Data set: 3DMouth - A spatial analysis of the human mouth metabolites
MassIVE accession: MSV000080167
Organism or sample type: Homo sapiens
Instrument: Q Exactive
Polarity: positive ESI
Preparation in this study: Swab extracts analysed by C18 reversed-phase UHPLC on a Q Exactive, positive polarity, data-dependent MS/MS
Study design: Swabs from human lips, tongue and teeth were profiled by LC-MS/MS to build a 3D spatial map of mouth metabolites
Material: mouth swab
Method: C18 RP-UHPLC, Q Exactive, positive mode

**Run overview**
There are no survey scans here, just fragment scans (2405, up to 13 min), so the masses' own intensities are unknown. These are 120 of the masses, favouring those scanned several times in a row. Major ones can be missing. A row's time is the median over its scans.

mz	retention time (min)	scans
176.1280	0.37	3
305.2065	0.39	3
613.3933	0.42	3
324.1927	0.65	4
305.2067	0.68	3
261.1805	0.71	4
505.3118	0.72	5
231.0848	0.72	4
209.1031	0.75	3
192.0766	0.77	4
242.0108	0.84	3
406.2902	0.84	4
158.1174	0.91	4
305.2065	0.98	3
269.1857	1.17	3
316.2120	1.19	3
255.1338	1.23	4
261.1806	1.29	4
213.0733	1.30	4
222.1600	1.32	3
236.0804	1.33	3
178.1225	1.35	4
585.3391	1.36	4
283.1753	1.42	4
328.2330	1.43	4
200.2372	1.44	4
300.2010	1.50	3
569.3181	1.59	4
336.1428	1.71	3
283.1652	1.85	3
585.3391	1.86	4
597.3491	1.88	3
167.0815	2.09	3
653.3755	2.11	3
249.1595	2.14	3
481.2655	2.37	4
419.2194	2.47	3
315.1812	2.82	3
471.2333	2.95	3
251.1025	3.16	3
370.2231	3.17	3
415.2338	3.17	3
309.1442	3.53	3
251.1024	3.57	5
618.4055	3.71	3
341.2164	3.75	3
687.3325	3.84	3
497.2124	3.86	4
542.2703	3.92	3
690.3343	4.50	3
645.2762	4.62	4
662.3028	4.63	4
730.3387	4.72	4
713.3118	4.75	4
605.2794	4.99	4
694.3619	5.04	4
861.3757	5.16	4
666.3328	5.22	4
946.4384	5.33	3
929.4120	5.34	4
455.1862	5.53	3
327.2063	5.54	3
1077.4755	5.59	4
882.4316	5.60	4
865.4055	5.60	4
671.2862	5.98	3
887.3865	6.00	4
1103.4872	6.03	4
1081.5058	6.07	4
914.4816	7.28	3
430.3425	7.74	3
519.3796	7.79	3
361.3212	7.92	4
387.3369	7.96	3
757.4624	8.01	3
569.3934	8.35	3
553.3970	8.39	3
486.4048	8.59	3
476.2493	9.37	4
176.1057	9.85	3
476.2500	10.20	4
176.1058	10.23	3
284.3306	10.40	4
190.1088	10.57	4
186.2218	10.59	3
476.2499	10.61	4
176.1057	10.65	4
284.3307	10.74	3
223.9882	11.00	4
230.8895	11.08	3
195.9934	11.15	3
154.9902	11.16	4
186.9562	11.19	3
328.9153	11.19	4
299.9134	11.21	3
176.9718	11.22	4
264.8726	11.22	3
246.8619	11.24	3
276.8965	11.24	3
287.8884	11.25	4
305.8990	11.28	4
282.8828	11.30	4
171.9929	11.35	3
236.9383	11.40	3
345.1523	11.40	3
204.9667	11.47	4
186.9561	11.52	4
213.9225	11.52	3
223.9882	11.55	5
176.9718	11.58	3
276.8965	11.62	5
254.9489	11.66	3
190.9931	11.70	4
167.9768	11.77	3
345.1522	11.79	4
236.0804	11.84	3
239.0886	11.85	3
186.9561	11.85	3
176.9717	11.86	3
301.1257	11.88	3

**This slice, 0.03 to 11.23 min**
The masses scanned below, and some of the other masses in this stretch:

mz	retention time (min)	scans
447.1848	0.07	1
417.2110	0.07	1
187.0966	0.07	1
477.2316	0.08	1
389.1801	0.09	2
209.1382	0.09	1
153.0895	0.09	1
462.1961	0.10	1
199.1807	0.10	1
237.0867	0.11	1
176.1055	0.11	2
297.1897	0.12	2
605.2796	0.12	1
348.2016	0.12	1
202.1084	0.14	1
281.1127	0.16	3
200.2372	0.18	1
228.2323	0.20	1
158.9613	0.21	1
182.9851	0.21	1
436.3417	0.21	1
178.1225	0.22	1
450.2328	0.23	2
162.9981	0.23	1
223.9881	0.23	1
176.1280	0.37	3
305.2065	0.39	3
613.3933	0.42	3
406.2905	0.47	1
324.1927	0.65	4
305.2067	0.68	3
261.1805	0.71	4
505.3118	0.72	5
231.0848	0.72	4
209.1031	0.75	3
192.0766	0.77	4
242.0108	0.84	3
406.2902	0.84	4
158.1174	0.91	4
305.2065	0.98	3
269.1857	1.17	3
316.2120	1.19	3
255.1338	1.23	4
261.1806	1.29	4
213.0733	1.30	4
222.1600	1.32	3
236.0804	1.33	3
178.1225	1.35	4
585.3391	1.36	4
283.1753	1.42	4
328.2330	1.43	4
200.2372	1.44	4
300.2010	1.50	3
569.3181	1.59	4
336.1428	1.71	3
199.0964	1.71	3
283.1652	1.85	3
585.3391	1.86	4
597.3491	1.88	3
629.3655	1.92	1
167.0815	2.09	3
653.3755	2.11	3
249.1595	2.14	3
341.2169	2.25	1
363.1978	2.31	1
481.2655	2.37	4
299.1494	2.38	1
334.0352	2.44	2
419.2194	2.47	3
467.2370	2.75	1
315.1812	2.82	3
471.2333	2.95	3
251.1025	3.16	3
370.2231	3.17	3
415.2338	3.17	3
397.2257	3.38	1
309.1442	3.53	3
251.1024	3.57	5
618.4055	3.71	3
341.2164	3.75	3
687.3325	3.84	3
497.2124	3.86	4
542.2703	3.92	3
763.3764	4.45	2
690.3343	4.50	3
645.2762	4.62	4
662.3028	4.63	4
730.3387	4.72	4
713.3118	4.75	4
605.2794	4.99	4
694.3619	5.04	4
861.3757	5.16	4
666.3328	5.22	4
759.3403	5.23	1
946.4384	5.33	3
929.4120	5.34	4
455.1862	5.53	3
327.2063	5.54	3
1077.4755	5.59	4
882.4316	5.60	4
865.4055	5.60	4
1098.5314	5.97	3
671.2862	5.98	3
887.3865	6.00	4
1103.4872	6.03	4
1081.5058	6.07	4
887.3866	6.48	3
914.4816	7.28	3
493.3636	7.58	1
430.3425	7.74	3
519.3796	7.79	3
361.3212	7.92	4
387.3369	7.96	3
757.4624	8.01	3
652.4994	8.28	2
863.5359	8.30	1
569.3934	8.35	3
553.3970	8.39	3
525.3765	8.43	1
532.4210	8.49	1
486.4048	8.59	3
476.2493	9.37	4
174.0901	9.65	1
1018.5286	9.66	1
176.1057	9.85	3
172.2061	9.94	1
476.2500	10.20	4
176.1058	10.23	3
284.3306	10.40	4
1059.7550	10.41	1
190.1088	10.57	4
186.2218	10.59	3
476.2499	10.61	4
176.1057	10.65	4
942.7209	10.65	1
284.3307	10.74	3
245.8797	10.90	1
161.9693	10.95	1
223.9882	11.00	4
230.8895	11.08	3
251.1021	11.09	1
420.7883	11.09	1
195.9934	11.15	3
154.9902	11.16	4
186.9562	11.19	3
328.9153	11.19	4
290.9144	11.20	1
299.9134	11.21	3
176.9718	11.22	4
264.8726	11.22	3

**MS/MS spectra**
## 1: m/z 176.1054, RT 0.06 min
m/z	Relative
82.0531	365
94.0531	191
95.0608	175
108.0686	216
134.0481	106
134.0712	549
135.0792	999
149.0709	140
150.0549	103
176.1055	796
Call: No formula scored well. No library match.

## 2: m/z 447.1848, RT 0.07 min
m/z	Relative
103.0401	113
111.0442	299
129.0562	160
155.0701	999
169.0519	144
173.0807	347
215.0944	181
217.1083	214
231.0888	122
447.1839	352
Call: No formula scored well. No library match.

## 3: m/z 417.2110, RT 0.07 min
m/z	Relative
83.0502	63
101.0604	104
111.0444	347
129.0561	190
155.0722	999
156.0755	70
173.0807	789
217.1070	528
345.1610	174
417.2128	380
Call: Likely formula C20H32O9 ([M+H]+, ion C20H33O9+). Confidence 0.73.
Possible structures for C20H32O9 [M+H]+ (probability): O=C1CCCCC(=O)OCCOCCOC(=O)CCCCC(=O)OCCCCO1 (in silico): 12%; CC1CCOC(=O)CCCCC(=O)OCCOCCOC(=O)CCCCC(=O)O1 (in silico): 3%; other: 85%
Peaks: 83.0502 C5H7O+; 101.0604 C5H9O2+; 111.0444 C6H7O2+; 129.0561 C6H9O3+; 217.1070 C10H17O5+; 417.2128 C20H33O9+ precursor

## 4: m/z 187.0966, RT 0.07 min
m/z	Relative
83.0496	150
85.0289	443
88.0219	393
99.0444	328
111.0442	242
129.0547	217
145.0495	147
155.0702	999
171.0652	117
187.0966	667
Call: Likely formula C9H14O4 ([M+H]+, ion C9H15O4+). Confidence 0.72.
Possible structures for C9H14O4 [M+H]+ (probability): 4-(1-methoxyethoxy)-2,5-dimethylfuran-3-one, COC(C)OC1=C(C)OC(C)C1=O: 16%; other: 84%
Peaks: 83.0496 C5H7O+ loss of C4H8O3; 85.0289 C4H5O2+ loss of C5H10O2; 99.0444 C5H7O2+ loss of C4H8O2; 111.0442 C6H7O2+ loss of C3H8O2; 129.0547 C6H9O3+ loss of C3H6O; 145.0495 C6H9O4+ loss of C3H6; 171.0652 C8H11O4+ loss of CH4; 187.0966 C9H15O4+ precursor

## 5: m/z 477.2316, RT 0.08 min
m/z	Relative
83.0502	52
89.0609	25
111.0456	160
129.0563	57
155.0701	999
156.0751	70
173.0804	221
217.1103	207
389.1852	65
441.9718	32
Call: Likely formula C22H36O11 ([M+H]+, ion C22H37O11+). Confidence 0.77.
Possible structures for C22H36O11 [M+H]+ (probability): O=C1CCCCC(=O)OCCOCCOC(=O)CCCCC(=O)OCCOCCOCCO1 (in silico): 20%; other: 80%
Peaks: 83.0502 C5H7O+; 111.0456 C6H7O2+; 129.0563 C6H9O3+

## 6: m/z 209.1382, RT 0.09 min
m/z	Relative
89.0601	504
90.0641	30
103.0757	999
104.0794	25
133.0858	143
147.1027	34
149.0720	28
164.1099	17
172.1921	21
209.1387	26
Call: Likely COCCOCCOCCOCCO (C9H20O5, [M+H]+). Confidence 0.71.
Possible structures for C9H20O5 [M+H]+ (probability): COCCOCCOCCOCCO: 71%; other: 29%
Peaks: 89.0601 C4H9O2+ loss of C5H12O3; 103.0757 C5H11O2+ (piece *CCOCCOC); 133.0858 C6H13O3+ loss of C3H8O2; 209.1387 C9H21O5+ precursor

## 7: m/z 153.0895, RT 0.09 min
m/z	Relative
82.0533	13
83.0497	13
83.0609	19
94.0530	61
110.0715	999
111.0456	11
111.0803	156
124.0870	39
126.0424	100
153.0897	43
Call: Likely formula C9H12O2 ([M+H]+, ion C9H13O2+). Confidence 0.71.
Possible structures for C9H12O2 [M+H]+ (probability): 3,5-Dimethoxytoluene, COc1cc(C)cc(OC)c1: 18%; Trimethylhydroquinone, Cc1cc(O)c(C)c(C)c1O: 7%; 4-methyl-2-propylcyclopent-4-ene-1,3-dione, CCCC1C(=O)C=C(C)C1=O: 7%; 1-(5-methoxycyclohexa-1,4-dien-1-yl)ethanone, COC1=CCC=C(C(C)=O)C1: 5%; other: 63%
Peaks: 111.0803 C7H11O+ loss of C2H2O; 153.0897 C9H13O2+ precursor

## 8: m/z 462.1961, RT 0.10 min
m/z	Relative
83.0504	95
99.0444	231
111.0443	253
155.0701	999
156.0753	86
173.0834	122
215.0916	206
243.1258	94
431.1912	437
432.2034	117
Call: Fragments with one fitting formula: 83.0504 C5H7O+. Formula candidates: C20H32NO11+, score 0.48. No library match.

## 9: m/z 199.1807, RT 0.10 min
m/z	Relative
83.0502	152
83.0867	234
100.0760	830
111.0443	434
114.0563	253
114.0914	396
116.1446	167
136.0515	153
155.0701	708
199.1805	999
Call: Best ion formula, uncertain: C11H23N2O+. This scan alone may not settle the call. Confidence 0.71.
Peaks: 83.0502 C5H7O+ loss of C6H16N2; 83.0867 C6H11+ loss of C5H12N2O; 100.0760 C5H10NO+ loss of C6H13N; 114.0914 C6H12NO+ loss of C5H11N; 116.1446 C7H18N+ loss of C4H5NO; 199.1805 C11H23N2O+ precursor

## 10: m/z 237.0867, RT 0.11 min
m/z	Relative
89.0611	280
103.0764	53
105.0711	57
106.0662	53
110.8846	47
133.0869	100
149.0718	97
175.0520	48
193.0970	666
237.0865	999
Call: Best ion formula, uncertain: C11H13N2O4+. The call may need more than this one scan. Confidence 0.63.
Peaks: 89.0611 C4H9O2+ loss of C7H4N2O2; 105.0711 C8H9+ loss of C3H4N2O4; 106.0662 C7H8N+ loss of C4H5NO4; 149.0718 C8H9N2O+ loss of C3H4O3; 175.0520 C9H7N2O2+ loss of C2H6O2; 193.0970 C10H13N2O2+ loss of CO2; 237.0865 C11H13N2O4+ precursor

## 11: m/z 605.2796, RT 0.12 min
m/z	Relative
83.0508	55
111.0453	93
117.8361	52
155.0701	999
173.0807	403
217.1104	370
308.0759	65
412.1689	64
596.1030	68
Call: Best ion formula, uncertain: C28H45O14+. Confidence 0.75.
Peaks: 83.0508 C5H7O+; 111.0453 C6H7O2+

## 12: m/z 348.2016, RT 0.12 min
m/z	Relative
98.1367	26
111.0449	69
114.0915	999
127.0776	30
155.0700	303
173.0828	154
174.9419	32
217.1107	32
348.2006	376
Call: Formula candidates: C16H30NO7+, score 0.67. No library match.

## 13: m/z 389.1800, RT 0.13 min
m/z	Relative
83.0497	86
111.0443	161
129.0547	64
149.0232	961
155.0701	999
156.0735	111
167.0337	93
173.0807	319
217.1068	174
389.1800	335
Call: Tentatively 1,4,7,14,17-pentaoxacyclotricosane-8,13,18,23-tetrone, O=C1CCCCC(=O)OCCOC(=O)CCCCC(=O)OCCOCCO1 (C18H28O9, [M+H]+). Confidence 0.65.
Possible structures for C18H28O9 [M+H]+ (probability): 1,4,7,14,17-pentaoxacyclotricosane-8,13,18,23-tetrone, O=C1CCCCC(=O)OCCOC(=O)CCCCC(=O)OCCOCCO1: 65%; other: 35%
Peaks: 83.0497 C5H7O+; 111.0443 C6H7O2+; 129.0547 C6H9O3+; 149.0232 C8H5O3+; 167.0337 C8H7O4+; 217.1068 C10H17O5+ loss of C8H12O4; 389.1800 C18H29O9+ precursor

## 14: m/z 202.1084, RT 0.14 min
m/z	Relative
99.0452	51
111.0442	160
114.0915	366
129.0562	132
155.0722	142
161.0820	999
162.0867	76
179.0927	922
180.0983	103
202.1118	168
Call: Composition C10H12N5+; not identified further. Some main peaks are unassigned, so the spectrum may be mixed.

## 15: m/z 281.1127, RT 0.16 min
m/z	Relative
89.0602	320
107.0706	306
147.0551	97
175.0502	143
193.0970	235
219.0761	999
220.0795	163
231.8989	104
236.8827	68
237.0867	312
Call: Formula candidates: C13H17N2O5+, score 0.60. Top candidate: [M+H]+ of C13H16N2O5. If C13H17N2O5+: fragments: 237.0867 C11H13N2O4+, 219.0761 C11H11N2O3+, 193.0970 C10H13N2O2+, 175.0502 C9H7N2O2+, 147.0551 C8H7N2O+, 107.0706 C4H11O3+, 89.0602 C4H9O2+. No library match.

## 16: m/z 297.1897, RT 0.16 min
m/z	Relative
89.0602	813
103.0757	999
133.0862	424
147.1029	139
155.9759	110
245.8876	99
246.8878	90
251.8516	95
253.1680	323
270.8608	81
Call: Tentatively hexaethylene glycol monomethyl ether, COCCOCCOCCOCCOCCOCCO (C13H28O7, [M+H]+). This scan alone may not settle the call. Confidence 0.52.
Possible structures for C13H28O7 [M+H]+ (probability): hexaethylene glycol monomethyl ether, COCCOCCOCCOCCOCCOCCO: 52%; other: 48%
Peaks: 89.0602 C4H9O2+; 103.0757 C5H11O2+ loss of C8H18O5; 133.0862 C6H13O3+ loss of C7H16O4; 147.1029 C7H15O3+ loss of C6H14O4

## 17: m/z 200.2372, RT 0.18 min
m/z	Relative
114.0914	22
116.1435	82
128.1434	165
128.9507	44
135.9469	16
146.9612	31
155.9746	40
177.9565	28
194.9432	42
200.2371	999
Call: Best ion formula, uncertain: C13H30N+. This scan alone may not settle the call. Confidence 0.90.
Peaks: 116.1435 C7H18N+ loss of C6H12; 128.1434 C8H18N+ loss of C5H12; 200.2371 C13H30N+ precursor

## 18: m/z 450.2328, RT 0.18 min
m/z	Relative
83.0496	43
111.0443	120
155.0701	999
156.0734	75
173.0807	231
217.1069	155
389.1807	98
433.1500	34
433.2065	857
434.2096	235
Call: Likely 1,4,7,14,17,20-hexaoxacyclohexacosane-8,13,21,26-tetrone, O=C1CCCCC(=O)OCCOCCOC(=O)CCCCC(=O)OCCOCCO1 (C20H32O10, [M+NH4]+). Confidence 0.74.
Possible structures for C20H32O10 [M+NH4]+ (probability): 1,4,7,14,17,20-hexaoxacyclohexacosane-8,13,21,26-tetrone, O=C1CCCCC(=O)OCCOCCOC(=O)CCCCC(=O)OCCOCCO1: 74%; other: 26%
Peaks: 83.0496 C5H7O+; 111.0443 C6H7O2+; 217.1069 C10H17O5+; 389.1807 C18H29O9+ loss of C2H7NO; 433.2065 C20H33O10+ loss of NH3

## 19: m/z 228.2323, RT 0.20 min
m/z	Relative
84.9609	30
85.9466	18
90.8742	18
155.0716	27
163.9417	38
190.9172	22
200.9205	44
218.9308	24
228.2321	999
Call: Best ion formula, uncertain: C14H30NO+. This scan alone may not settle the call.

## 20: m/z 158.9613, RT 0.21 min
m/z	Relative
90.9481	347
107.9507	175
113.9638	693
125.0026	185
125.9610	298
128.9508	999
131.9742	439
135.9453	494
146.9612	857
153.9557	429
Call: Reads as salt cluster ion. Confidence 0.80.

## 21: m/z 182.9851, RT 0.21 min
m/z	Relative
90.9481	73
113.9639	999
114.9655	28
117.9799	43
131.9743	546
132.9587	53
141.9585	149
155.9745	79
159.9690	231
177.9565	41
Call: Reads as inorganic or metal-containing ion. Confidence 0.80.

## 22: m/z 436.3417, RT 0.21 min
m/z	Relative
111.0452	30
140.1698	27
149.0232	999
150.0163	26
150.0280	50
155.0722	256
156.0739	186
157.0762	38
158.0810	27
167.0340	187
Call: Best ion formula, uncertain: C26H46NO4+. This scan alone may not settle the call. Confidence 0.82.
Peaks: 149.0232 C8H5O3+; 167.0340 C8H7O4+

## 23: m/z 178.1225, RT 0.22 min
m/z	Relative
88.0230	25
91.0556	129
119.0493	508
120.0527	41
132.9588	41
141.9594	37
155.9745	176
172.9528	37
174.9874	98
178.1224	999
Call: Best ion formula, uncertain: C11H16NO+. Confidence 0.87.
Peaks: 91.0556 C7H7+ loss of C4H9NO; 119.0493 C8H7O+ loss of C3H9N; 178.1224 C11H16NO+ precursor

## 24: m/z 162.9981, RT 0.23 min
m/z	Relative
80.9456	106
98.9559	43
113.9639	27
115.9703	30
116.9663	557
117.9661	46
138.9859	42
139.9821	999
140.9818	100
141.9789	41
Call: Reads as inorganic or metal-containing ion. Confidence 0.80.

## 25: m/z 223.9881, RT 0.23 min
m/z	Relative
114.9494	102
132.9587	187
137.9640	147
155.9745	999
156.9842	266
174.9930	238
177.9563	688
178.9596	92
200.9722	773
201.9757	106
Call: Reads as inorganic or metal-containing ion. Confidence 0.80.

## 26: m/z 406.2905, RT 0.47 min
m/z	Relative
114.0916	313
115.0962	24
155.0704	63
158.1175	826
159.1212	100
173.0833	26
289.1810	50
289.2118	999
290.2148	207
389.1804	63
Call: Formula candidates: C21H45NO2PS+, score 0.38. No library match.

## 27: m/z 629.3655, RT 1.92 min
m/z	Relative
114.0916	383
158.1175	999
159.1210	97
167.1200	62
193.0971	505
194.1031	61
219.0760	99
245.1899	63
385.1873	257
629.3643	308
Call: Formula candidates: C31H53N2O11+, score 0.09. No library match.

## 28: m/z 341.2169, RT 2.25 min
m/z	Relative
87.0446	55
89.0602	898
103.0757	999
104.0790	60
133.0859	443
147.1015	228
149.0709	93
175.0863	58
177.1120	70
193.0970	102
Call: [M+H]+ of C15H32O8; a weak lead is COCCOCCOCCOCCOCCOCCOCCO or something close to it. Confidence 0.52. Class: Organooxygen compounds.
Possible structures for C15H32O8 [M+H]+ (probability): COCCOCCOCCOCCOCCOCCOCCO: 40%; other: 60%
Peaks: 87.0446 C4H7O2+; 89.0602 C4H9O2+; 103.0757 C5H11O2+; 133.0859 C6H13O3+; 147.1015 C7H15O3+ loss of C8H18O5; 177.1120 C8H17O4+ loss of C7H16O4

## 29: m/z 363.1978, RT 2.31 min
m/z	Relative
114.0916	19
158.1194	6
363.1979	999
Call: Appears at about the same time as scan 28, and together they fit one molecule, C15H32O8, as [M+H]+ there and [M+Na]+ here. So this ion is probably C15H32NaO8+.

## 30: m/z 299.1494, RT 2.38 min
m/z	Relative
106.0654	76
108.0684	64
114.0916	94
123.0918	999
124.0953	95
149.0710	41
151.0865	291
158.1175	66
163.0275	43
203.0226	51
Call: Fragments with one fitting formula: 123.0918 C7H11N2+, 106.0654 C7H8N+. No formula scored well. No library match.

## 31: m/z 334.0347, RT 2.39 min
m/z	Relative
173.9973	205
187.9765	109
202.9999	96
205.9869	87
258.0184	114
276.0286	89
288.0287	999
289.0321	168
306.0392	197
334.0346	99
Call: Probably not a sample metabolite as such: iron adduct ion, FeC11H18O8+. Confidence 0.80.

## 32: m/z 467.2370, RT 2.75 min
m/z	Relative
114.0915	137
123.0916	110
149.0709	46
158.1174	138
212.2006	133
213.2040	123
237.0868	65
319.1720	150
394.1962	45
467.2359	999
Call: No formula scored well. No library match.

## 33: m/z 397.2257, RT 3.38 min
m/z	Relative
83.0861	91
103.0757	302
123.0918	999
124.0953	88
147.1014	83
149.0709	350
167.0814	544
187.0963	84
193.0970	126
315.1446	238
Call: Best ion formula, uncertain: C22H29N4O3+. Another ion of the same compound would help confirm this. Confidence 0.54.
Peaks: 83.0861 C6H11+; 103.0757 C5H11O2+; 123.0918 C7H11N2+; 147.1014 C7H15O3+; 149.0709 C8H9N2O+; 167.0814 C8H11N2O2+; 193.0970 C10H13N2O2+; 315.1446 C16H19N4O3+ loss of C6H10

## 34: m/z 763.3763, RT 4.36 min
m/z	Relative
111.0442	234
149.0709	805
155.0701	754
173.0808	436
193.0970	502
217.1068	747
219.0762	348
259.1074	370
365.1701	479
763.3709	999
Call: No formula scored well. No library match.

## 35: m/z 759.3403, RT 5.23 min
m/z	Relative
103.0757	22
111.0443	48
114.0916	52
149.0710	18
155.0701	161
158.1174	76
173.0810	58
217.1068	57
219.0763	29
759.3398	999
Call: Likely formula C34H56O17 ([M+Na]+, ion C34H56NaO17+). Another ion of the same compound would help confirm this. Confidence 0.78.
Peaks: 103.0757 C5H11O2+; 111.0443 C6H7O2+; 759.3398 C34H56NaO17+ precursor

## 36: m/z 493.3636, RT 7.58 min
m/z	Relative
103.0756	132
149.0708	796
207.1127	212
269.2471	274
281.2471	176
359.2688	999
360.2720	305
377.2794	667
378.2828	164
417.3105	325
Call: Likely formula C28H48N2O5 ([M+H]+, ion C28H49N2O5+). Confidence 0.82.
Peaks: 103.0756 C5H11O2+; 149.0708 C8H9N2O+; 207.1127 C11H15N2O2+; 269.2471 C17H33O2+; 281.2471 C18H33O2+; 359.2688 C22H35N2O2+ loss of C6H14O3; 377.2794 C22H37N2O3+ loss of C6H12O2; 417.3105 C25H41N2O3+ loss of C3H8O2

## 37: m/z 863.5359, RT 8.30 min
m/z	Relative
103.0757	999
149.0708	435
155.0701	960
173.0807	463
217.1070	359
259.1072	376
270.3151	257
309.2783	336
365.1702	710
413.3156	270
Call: No formula scored well. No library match.

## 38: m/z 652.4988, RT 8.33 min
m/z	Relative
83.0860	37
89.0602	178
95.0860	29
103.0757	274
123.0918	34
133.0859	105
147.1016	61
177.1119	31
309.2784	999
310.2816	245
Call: [M+NH4]+ of C34H66O10; a weak lead is CCCCCCCCC=CCCCCCCCC(=O)OCCOCCOCCOCCOCCOCCOCCOCCO or something close to it. Confidence 0.56.
Peaks: 103.0757 C5H11O2+; 147.1016 C7H15O3+; 309.2784 C20H37O2+

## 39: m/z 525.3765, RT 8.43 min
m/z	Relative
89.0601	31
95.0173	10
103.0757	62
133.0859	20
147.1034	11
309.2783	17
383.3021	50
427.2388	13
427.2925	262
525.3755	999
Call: Best ion formula, uncertain: C28H54NaO7+.

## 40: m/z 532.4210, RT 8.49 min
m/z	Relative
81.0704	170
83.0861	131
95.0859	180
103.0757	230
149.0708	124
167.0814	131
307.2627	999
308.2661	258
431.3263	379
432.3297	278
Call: Composition C29H58NO7+; not identified further.

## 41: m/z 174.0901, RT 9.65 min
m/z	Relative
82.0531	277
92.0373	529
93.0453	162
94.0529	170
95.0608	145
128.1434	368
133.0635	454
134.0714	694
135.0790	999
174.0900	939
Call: Best ion formula, uncertain: C11H12NO+. May be an in-source fragment.

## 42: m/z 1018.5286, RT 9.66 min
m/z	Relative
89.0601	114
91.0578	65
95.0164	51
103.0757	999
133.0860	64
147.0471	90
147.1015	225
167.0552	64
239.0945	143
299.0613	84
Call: Fragments with one fitting formula: 89.0601 C4H9O2+. No formula scored well. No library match.

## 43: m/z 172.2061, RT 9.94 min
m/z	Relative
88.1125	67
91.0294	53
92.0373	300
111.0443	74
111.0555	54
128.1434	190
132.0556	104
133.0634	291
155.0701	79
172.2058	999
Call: Best ion formula, uncertain: C11H26N+. The call may need more than this one scan.

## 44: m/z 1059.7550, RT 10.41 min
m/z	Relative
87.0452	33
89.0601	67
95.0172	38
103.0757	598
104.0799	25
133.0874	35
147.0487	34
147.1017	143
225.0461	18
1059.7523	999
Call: Fragments with one fitting formula: 89.0601 C4H9O2+, 87.0452 C4H7O2+. No formula scored well. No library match.

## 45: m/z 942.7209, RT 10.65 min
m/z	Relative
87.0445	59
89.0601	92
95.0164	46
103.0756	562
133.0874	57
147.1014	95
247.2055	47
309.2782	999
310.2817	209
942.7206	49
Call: Fragments with one fitting formula: 89.0601 C4H9O2+, 87.0445 C4H7O2+. No formula scored well. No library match.

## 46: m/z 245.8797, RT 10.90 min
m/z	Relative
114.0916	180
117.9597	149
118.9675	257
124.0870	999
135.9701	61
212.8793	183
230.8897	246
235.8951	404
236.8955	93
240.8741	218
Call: Reads as inorganic or metal-containing ion. Confidence 0.80.

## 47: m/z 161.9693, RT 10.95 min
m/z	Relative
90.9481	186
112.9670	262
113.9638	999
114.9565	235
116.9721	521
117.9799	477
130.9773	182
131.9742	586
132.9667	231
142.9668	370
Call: Reads as inorganic or metal-containing ion. Confidence 0.80.

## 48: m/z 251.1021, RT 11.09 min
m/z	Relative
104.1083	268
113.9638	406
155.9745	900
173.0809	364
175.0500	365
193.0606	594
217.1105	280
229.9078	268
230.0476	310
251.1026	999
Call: Best ion formula, uncertain: C12H15N2O4+. This scan alone may not settle the call.

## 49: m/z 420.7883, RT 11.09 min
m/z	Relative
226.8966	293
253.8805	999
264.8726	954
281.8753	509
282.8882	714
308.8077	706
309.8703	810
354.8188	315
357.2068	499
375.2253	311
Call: Reads as inorganic or metal-containing ion. Confidence 0.80.

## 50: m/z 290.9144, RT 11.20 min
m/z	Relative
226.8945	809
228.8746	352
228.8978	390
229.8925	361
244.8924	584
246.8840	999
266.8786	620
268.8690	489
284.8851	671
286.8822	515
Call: Best ion formula, uncertain: C8H4BrO7+. Some main peaks are unassigned, so the spectrum may be mixed.

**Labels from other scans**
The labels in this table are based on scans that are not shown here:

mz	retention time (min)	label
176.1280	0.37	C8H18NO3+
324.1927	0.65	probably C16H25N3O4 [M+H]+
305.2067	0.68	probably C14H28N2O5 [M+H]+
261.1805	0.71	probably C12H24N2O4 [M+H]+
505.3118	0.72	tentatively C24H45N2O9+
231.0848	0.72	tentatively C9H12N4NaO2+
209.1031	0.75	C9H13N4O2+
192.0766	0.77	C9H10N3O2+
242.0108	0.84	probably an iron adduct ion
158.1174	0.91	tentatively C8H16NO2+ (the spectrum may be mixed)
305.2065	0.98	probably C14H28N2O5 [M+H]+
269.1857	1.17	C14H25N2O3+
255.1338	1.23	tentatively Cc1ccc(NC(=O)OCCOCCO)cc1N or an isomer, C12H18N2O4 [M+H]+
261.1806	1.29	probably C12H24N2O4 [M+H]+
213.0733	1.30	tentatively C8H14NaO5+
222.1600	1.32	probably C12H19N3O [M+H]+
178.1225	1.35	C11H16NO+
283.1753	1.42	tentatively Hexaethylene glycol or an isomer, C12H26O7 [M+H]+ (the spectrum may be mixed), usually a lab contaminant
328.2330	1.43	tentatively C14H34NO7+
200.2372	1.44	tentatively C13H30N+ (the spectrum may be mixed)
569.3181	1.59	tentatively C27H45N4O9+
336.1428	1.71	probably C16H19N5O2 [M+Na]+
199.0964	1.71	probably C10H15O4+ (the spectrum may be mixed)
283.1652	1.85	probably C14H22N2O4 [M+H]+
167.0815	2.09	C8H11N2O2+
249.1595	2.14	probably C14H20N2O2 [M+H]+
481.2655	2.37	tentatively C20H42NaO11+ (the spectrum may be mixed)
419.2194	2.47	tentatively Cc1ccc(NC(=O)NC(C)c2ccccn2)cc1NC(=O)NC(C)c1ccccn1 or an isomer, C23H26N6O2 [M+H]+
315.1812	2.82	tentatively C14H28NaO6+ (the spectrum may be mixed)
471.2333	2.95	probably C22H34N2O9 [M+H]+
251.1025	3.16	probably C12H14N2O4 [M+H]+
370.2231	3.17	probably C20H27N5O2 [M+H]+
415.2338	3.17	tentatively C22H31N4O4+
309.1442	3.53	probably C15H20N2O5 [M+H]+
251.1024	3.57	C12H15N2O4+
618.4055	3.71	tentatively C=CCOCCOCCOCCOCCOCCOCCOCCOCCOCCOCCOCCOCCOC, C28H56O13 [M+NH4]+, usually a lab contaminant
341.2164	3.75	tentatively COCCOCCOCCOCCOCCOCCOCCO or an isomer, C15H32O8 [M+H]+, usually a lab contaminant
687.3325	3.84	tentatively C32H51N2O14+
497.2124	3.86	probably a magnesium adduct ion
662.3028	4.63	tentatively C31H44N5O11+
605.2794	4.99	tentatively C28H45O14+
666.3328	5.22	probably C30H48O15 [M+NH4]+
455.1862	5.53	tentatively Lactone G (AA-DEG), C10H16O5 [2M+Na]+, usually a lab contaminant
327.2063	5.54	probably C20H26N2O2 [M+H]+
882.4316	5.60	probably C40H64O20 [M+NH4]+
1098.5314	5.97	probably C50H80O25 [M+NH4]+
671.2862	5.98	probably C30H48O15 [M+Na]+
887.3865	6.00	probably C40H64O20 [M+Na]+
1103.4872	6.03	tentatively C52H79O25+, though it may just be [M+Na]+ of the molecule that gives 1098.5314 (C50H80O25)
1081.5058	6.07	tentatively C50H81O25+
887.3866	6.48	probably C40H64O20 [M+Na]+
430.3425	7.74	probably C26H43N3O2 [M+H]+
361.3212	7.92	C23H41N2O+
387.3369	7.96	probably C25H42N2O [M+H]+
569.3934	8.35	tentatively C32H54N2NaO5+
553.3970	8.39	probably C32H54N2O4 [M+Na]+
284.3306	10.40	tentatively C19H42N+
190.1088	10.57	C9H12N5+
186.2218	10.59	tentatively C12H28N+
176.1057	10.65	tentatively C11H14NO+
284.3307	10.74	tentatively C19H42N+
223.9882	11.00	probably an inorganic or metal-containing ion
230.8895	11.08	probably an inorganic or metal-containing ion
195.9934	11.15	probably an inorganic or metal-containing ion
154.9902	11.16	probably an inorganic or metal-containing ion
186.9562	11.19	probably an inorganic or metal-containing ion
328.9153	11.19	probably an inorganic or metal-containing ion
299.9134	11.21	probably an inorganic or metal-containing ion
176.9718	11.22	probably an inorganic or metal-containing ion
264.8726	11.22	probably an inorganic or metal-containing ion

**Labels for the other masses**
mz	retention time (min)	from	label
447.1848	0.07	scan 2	unlabelled
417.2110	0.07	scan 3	probably C20H32O9 [M+H]+
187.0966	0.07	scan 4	probably C9H14O4 [M+H]+
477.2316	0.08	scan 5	probably C22H36O11 [M+H]+
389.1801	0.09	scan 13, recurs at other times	tentatively 1,4,7,14,17-pentaoxacyclotricosane-8,13,18,23-tetrone, C18H28O9 [M+H]+, usually a lab contaminant (perhaps background, or a peak's tail)
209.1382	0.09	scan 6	likely COCCOCCOCCOCCO, C9H20O5 [M+H]+, usually a lab contaminant
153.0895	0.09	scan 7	probably C9H12O2 [M+H]+
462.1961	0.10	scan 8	unlabelled
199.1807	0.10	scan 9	tentatively C11H23N2O+
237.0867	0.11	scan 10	tentatively C11H13N2O4+
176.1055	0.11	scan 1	unlabelled
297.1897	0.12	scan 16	tentatively hexaethylene glycol monomethyl ether, C13H28O7 [M+H]+, usually a lab contaminant
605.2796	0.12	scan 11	tentatively C28H45O14+
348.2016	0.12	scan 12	unlabelled
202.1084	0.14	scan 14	probably C10H12N5+ (the spectrum may be mixed)
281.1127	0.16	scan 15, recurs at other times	unlabelled (perhaps background, or a peak's tail)
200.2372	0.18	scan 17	tentatively C13H30N+
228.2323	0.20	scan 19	tentatively C14H30NO+
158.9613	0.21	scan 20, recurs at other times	probably a salt cluster ion (perhaps background, or a peak's tail)
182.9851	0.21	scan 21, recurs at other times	probably an inorganic or metal-containing ion (perhaps background, or a peak's tail)
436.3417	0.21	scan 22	tentatively C26H46NO4+
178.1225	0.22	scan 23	tentatively C11H16NO+
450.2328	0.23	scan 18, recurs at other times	likely 1,4,7,14,17,20-hexaoxacyclohexacosane-8,13,21,26-tetrone, C20H32O10 [M+NH4]+, usually a lab contaminant (perhaps background, or a peak's tail)
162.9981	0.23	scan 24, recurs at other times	probably an inorganic or metal-containing ion (perhaps background, or a peak's tail)
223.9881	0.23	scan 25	probably an inorganic or metal-containing ion
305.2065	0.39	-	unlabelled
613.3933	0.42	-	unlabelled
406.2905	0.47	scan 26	unlabelled
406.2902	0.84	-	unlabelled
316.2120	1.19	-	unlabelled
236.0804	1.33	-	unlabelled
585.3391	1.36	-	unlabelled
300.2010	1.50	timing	probably [M+NH4]+ of the molecule that gives 283.1753 (tentatively Hexaethylene glycol or an isomer), usually a lab contaminant
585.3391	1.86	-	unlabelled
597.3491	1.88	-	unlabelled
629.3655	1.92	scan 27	unlabelled
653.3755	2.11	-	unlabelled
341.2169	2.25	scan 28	tentatively COCCOCCOCCOCCOCCOCCOCCO or an isomer, C15H32O8 [M+H]+, usually a lab contaminant
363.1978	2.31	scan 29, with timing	probably [M+Na]+ of the molecule that gives 341.2169 (tentatively COCCOCCOCCOCCOCCOCCOCCO or an isomer), usually a lab contaminant
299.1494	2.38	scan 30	unlabelled
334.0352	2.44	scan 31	probably an iron adduct ion
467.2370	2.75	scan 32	unlabelled
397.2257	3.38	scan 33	tentatively C22H29N4O3+
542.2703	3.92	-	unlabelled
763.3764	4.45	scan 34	unlabelled
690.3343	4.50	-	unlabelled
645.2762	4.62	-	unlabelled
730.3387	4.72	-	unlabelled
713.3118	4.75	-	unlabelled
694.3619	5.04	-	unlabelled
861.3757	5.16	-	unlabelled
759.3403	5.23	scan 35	probably C34H56O17 [M+Na]+
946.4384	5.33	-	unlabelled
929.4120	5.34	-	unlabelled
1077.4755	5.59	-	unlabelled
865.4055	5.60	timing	probably [M+H]+ of the molecule that gives 882.4316 (C40H64O20)
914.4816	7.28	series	likely a PEG-type polymer or detergent, in a series with steps of C2H4O
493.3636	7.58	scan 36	probably C28H48N2O5 [M+H]+
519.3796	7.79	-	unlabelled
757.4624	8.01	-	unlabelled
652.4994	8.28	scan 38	tentatively CCCCCCCCC=CCCCCCCCC(=O)OCCOCCOCCOCCOCCOCCOCCOCCO or an isomer, C34H66O10 [M+NH4]+, usually a lab contaminant
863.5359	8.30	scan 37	unlabelled
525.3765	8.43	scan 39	tentatively C28H54NaO7+
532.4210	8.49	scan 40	probably C29H58NO7+
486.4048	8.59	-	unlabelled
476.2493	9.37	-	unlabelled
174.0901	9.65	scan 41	tentatively C11H12NO+
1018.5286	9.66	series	likely a PEG-type polymer or detergent, in a series with steps of C2H4O
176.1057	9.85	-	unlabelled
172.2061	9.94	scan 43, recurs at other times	tentatively C11H26N+ (perhaps background, or a peak's tail)
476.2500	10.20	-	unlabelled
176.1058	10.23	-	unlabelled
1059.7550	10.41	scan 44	unlabelled
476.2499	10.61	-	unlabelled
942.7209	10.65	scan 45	unlabelled
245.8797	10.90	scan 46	probably an inorganic or metal-containing ion
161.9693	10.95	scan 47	probably an inorganic or metal-containing ion
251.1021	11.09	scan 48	tentatively C12H15N2O4+
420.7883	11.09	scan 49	probably an inorganic or metal-containing ion
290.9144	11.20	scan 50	tentatively C8H4BrO7+ (the spectrum may be mixed)

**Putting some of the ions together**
- At 1.42 min, 2 masses probably come from one molecule, tentatively Hexaethylene glycol or an isomer (C12H26O7), usually a lab contaminant: 283.1753 [M+H]+ and 300.2010 [M+NH4]+.
- At 2.25 min, 2 masses probably come from one molecule, tentatively COCCOCCOCCOCCOCCOCCOCCO or an isomer (C15H32O8), usually a lab contaminant: 341.2169 [M+H]+ and 363.1978 [M+Na]+.
- At 5.60 min, 2 masses probably come from one molecule, C40H64O20: 882.4316 [M+NH4]+ and 865.4055 [M+H]+.